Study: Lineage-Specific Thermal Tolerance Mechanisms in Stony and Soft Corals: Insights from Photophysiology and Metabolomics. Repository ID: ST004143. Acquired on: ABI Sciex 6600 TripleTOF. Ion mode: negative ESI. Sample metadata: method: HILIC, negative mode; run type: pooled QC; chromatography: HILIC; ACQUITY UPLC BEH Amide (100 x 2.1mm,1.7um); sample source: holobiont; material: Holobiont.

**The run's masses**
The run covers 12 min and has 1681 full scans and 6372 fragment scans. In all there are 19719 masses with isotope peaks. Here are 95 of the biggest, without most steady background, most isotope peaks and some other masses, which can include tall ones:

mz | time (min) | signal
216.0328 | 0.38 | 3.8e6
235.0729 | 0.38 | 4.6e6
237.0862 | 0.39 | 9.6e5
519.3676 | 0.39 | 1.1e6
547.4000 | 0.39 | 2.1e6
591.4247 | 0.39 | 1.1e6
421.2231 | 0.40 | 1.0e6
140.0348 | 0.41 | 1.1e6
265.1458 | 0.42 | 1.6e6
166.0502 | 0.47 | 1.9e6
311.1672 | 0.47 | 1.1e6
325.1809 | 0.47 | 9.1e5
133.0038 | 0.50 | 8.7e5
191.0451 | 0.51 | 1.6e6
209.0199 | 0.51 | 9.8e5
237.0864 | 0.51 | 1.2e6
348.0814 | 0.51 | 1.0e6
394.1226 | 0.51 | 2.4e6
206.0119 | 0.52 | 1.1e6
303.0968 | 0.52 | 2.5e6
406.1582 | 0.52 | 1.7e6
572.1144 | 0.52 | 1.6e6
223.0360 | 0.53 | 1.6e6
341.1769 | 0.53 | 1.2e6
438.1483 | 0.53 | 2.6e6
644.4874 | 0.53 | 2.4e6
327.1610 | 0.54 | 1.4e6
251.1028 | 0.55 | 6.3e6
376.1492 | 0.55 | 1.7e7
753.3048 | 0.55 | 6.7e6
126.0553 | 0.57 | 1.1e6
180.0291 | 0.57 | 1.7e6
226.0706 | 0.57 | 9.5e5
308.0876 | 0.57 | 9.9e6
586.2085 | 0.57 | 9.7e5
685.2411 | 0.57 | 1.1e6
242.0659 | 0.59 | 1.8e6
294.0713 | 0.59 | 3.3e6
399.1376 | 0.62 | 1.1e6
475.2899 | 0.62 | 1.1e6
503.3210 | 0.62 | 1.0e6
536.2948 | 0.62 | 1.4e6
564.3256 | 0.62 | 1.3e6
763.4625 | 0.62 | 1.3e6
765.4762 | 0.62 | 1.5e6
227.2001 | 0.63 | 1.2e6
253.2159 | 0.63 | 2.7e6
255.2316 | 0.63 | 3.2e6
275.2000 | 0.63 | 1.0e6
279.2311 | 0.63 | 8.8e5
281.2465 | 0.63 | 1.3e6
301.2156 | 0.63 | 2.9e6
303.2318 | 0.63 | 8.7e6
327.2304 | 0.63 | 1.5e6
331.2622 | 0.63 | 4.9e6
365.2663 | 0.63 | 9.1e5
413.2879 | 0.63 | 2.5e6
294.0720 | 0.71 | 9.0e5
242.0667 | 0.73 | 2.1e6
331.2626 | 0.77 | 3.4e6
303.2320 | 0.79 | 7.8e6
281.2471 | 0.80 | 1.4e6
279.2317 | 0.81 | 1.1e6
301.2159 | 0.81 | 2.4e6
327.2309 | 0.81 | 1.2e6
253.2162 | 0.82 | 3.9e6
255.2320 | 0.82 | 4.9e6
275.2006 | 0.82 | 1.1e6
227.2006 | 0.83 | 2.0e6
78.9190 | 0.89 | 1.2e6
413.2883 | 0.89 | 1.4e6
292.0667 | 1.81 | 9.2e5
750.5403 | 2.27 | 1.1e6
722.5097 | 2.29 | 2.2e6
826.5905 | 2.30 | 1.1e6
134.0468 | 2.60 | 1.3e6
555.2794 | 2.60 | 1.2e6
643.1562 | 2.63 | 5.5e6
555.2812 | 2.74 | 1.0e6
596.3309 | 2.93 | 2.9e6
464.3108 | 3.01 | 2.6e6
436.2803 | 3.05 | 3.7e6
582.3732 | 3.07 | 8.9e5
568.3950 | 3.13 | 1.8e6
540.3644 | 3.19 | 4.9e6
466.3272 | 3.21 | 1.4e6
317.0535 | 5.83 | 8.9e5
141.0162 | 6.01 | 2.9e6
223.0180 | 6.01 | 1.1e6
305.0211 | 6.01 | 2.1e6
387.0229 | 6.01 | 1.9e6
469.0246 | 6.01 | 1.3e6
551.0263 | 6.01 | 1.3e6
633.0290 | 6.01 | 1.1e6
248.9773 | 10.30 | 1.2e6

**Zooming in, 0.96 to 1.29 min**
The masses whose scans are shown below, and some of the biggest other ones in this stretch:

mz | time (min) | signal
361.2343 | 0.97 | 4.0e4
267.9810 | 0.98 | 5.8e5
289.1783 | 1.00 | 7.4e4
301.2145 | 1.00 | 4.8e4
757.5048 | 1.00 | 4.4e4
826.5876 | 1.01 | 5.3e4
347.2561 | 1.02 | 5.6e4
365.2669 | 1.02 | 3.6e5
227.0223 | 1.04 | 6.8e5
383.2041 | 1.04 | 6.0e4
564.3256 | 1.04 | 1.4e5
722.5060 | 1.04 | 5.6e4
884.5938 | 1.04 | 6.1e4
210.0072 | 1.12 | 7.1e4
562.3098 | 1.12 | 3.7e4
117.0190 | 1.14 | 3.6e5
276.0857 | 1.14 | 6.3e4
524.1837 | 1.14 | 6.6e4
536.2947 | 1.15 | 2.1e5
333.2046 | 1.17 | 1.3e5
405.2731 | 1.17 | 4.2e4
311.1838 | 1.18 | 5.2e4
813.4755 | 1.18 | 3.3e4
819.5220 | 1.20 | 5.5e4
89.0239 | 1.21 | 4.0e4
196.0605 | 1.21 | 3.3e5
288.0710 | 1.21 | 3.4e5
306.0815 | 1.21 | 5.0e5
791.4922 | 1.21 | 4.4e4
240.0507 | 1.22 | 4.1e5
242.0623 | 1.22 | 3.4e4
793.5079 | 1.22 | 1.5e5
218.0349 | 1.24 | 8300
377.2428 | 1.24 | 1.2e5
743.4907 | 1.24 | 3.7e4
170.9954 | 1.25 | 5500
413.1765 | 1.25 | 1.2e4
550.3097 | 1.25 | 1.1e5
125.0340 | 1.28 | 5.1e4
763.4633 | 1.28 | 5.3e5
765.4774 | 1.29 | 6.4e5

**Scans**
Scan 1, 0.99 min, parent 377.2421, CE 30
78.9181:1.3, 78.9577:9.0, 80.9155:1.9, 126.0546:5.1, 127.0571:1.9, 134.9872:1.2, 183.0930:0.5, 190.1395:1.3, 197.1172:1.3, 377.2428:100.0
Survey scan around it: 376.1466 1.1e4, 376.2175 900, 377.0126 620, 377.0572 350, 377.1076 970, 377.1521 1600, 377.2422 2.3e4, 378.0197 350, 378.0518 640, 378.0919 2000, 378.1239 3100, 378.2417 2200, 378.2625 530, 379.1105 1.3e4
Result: Composition C19H38O5P-; not identified further. A better scan would help confirm this.

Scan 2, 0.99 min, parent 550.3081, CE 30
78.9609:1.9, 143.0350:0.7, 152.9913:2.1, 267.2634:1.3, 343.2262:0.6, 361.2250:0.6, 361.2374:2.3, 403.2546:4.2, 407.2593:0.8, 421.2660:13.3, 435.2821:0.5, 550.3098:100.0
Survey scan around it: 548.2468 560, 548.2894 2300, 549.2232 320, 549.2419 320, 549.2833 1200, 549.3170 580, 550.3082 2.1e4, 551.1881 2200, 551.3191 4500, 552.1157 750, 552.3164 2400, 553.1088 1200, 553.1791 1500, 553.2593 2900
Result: Ion formula probably C26H49NO9P-.

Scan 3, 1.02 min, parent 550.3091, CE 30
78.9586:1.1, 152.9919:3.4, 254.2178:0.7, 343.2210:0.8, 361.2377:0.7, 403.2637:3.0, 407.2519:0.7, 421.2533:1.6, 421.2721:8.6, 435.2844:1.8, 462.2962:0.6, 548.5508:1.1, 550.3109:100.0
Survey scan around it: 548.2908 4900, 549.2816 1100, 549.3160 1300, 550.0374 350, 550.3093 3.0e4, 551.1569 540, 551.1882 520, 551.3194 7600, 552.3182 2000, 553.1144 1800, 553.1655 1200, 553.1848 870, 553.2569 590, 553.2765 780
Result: Ion formula probably C26H49NO9P-.
Fragment ions: 550.3109 = C26H49NO9P- precursor; 462.2962 = C23H45NO6P- (C3H4O3 lost); 435.2844 = C22H44O6P-; 421.2721 = C21H42O6P-; 421.2533 = C24H38O4P-; 403.2637 = C21H40O5P-; 343.2210 = C15H36O6P-; 78.9586 = O3P-

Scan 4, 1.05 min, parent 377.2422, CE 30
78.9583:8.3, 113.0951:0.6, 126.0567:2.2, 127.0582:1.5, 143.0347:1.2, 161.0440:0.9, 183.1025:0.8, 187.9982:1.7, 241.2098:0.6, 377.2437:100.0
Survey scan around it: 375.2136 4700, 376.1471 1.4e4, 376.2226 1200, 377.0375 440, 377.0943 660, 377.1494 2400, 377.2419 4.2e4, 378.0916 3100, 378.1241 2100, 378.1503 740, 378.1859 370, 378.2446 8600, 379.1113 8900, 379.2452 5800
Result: Likely formula C19H39O5P ([M-H]-, ion C19H38O5P-). A better scan would help confirm this.
Fragment ions: 377.2437 = C19H38O5P- precursor; 78.9583 = O3P-
Possible structures for C19H39O5P [M-H]- (probability): CCCCCCCCCCCCCCCCOCC1COP(=O)(O)O1, p=0.11; other, p=0.89

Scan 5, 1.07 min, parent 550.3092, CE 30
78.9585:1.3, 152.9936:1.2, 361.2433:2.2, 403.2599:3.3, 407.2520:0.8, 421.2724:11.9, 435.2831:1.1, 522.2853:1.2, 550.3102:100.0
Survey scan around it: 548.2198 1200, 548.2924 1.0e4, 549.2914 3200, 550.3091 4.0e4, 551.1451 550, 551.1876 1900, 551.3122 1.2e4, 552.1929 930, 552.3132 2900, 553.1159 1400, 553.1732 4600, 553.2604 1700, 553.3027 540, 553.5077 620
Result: Ion formula probably C26H49NO9P-.
Fragment ions: 550.3102 = C26H49NO9P- precursor; 522.2853 = C24H45NO9P- (C2H4 lost); 421.2724 = C21H42O6P-; 403.2599 = C21H40O5P-; 78.9585 = O3P-

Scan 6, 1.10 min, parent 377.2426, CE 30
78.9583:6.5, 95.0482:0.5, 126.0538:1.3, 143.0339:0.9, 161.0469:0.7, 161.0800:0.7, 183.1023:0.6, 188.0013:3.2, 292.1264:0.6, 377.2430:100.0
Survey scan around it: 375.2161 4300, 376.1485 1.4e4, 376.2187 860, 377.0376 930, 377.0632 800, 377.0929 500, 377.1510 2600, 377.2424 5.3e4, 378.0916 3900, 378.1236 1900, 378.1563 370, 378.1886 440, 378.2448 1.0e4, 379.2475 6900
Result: Composition C19H38O5P-; not identified further. A better scan would help confirm this.

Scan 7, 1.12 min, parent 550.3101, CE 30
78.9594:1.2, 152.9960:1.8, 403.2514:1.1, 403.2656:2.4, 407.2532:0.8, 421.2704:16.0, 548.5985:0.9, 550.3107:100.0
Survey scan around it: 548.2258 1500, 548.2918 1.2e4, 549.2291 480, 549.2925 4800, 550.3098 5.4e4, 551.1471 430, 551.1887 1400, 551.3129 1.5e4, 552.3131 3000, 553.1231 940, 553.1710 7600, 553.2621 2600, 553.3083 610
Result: Ion formula probably C26H49NO9P-.
Fragment ions: 550.3107 = C26H49NO9P- precursor; 421.2704 = C21H42O6P-; 407.2532 = C20H40O6P-; 403.2514 = C24H35O5-; 152.9960 = C3H6O5P-; 78.9594 = O3P-

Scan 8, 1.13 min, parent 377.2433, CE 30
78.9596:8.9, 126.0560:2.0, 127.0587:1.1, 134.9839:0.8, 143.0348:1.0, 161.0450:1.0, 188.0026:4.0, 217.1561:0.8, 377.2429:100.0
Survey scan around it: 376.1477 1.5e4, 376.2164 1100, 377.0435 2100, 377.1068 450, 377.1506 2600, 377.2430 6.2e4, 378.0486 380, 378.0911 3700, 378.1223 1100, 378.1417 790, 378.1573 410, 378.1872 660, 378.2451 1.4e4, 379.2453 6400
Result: Composition C19H38O5P-; not identified further. A better scan would help confirm this.

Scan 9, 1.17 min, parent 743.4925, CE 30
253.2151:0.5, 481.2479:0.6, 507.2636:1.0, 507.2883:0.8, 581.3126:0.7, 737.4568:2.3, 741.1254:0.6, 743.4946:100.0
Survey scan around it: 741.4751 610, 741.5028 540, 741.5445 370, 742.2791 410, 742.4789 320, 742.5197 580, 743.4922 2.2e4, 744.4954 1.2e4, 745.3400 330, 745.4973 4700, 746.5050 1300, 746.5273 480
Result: Ion formula probably C40H72O10P-. A better scan would help confirm this.

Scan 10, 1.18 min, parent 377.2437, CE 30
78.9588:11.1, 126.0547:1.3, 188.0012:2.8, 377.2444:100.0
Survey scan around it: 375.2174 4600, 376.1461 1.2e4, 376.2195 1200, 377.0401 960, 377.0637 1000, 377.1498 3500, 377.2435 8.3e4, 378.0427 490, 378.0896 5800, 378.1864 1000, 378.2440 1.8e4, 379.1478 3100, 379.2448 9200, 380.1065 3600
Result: Likely formula C19H39O5P ([M-H]-, ion C19H38O5P-). A better scan would help confirm this.
Fragment ions: 377.2444 = C19H38O5P- precursor; 78.9588 = O3P-
Possible structures for C19H39O5P [M-H]- (probability): CCCCCCCCCCCCCCCCOCC1COP(=O)(O)O1, p=0.11; other, p=0.89

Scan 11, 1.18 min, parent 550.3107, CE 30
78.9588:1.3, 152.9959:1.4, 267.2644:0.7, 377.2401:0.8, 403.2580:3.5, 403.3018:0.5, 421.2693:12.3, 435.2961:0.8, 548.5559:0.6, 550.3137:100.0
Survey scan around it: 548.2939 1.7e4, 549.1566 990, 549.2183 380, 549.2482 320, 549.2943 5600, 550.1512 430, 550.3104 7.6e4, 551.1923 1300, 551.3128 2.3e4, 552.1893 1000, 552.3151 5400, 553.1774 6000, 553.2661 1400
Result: Ion formula probably C26H49NO9P-.
Fragment ions: 550.3137 = C26H49NO9P- precursor; 421.2693 = C21H42O6P-; 403.2580 = C21H40O5P-; 152.9959 = C3H6O5P-; 78.9588 = O3P-

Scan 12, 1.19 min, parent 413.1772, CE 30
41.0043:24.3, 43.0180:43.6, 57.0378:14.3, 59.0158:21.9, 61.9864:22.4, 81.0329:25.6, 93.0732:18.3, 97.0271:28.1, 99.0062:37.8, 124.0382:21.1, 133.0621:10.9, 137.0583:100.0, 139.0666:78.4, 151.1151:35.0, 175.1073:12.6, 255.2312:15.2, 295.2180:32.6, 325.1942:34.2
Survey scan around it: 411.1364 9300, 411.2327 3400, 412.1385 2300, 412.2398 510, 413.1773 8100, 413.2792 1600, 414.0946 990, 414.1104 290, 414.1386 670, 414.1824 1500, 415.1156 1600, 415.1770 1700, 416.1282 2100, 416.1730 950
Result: Small ions: 43.0180 C2H3O-, 41.0043 C2HO-.

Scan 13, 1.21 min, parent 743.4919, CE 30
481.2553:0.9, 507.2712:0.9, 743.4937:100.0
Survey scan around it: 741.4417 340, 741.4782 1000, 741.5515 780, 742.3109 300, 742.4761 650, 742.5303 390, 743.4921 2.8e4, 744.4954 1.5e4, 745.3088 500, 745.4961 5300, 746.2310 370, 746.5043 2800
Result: Likely formula C40H73O10P ([M-H]-, ion C40H72O10P-). Likely class: Glycerophospholipids. A better scan would help confirm this.
Fragment ions: 743.4937 = C40H72O10P- precursor; 507.2712 = C24H44O9P-; 481.2553 = C22H42O9P-

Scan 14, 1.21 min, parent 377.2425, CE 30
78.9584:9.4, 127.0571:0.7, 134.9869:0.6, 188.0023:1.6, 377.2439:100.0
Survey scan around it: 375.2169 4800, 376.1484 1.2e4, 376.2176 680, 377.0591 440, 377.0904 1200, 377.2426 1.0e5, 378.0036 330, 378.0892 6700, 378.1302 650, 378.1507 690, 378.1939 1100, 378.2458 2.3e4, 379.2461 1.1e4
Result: Likely formula C19H39O5P ([M-H]-, ion C19H38O5P-). A better scan would help confirm this.
Fragment ions: 377.2439 = C19H38O5P- precursor; 134.9869 = C3H4O4P-; 78.9584 = O3P-
Possible structures for C19H39O5P [M-H]- (probability): CCCCCCCCCCCCCCCCOCC1COP(=O)(O)O1, p=0.11; other, p=0.89

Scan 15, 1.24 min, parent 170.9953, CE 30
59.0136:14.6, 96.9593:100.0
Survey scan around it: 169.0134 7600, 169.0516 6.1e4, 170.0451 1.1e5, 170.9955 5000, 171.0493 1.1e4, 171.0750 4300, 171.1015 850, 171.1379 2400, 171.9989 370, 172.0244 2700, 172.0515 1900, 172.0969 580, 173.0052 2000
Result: Ion formula probably C3H7O6S-. The spectrum may be mixed.
Fragment ions: 96.9593 = HO4S- (C3H6O2 lost); 59.0136 = C2H3O2-

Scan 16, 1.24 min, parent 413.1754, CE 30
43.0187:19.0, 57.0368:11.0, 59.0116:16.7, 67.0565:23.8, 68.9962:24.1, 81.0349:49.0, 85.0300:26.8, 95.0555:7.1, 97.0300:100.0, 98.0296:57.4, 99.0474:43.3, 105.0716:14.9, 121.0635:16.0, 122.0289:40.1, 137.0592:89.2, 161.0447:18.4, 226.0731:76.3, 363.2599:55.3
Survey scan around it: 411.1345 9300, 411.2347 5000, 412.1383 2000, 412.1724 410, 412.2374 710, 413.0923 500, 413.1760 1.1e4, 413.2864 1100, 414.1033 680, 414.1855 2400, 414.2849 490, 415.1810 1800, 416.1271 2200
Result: Small ions: 85.0300 C4H5O2-, 67.0565 C5H7-, 43.0187 C2H3O-.

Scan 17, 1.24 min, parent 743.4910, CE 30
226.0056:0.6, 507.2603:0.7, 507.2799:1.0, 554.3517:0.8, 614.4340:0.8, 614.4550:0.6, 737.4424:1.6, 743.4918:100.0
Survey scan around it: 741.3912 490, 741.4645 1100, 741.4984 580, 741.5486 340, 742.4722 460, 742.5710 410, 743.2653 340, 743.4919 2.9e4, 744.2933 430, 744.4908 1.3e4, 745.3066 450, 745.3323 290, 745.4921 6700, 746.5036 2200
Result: Composition C40H72O10P-; not identified further. A better scan would help confirm this.

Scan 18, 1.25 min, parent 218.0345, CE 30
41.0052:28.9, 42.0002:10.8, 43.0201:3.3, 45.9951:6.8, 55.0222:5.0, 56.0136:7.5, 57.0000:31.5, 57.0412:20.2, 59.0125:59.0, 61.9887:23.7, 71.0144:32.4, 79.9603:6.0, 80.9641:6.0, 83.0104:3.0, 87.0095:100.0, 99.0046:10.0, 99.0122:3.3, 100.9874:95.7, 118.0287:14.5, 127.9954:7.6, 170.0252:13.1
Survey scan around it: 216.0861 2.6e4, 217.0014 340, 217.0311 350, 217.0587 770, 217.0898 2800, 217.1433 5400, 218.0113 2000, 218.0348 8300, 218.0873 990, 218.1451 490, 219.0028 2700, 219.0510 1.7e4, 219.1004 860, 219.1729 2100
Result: Small ions: 87.0095 C3H3O3-, 71.0144 C3H3O2-, 59.0125 C2H3O2-, 57.0000 C2HO2-, 56.0136 C2H2NO-.

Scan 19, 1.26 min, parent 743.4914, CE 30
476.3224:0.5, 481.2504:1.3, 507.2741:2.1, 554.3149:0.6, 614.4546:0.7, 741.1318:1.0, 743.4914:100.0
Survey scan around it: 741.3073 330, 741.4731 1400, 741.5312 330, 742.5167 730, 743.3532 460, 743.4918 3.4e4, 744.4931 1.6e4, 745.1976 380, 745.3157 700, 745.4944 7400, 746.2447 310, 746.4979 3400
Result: Likely formula C40H73O10P ([M-H]-, ion C40H72O10P-). Likely class: Glycerophospholipids. A better scan would help confirm this.
Fragment ions: 743.4914 = C40H72O10P- precursor; 507.2741 = C24H44O9P-

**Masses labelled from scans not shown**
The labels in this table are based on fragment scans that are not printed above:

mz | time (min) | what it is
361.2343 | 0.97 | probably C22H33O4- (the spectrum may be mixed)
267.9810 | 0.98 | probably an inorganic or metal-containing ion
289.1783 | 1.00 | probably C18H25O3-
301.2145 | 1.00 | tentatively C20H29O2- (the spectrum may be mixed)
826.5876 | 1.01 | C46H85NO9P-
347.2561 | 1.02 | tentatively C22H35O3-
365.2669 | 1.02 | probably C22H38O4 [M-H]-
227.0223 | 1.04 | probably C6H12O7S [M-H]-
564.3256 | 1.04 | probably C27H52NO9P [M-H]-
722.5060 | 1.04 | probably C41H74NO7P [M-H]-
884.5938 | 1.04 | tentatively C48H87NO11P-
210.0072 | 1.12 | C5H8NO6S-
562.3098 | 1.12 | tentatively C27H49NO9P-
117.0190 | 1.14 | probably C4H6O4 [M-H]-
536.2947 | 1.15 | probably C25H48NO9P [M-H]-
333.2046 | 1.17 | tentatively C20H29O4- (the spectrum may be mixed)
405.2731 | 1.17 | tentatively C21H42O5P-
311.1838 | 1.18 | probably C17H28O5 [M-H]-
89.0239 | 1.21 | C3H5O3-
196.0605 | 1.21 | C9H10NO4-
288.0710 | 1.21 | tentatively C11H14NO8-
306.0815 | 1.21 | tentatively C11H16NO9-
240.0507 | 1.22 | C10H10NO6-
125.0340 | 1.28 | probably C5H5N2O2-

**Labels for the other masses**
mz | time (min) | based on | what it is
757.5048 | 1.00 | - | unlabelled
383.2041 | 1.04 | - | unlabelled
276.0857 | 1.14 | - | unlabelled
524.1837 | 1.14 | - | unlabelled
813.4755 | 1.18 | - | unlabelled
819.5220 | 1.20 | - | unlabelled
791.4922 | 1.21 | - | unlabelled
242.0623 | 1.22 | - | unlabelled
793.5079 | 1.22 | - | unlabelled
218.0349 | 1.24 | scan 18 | unlabelled
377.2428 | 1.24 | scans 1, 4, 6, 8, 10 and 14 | probably C19H39O5P [M-H]-
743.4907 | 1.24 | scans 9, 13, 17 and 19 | probably C40H73O10P [M-H]-
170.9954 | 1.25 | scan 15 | tentatively C3H7O6S- (the spectrum may be mixed)
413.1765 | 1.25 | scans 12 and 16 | unlabelled
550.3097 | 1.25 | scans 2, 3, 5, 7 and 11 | tentatively C26H49NO9P-
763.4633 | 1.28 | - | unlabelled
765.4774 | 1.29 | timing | probably [M+Na-2H]- of the molecule that gives 743.4907 (C40H73O10P)

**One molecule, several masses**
- At 1.24 min, 2 masses probably come from one molecule, C40H73O10P: 743.4907 [M-H]- and 765.4774 [M+Na-2H]-.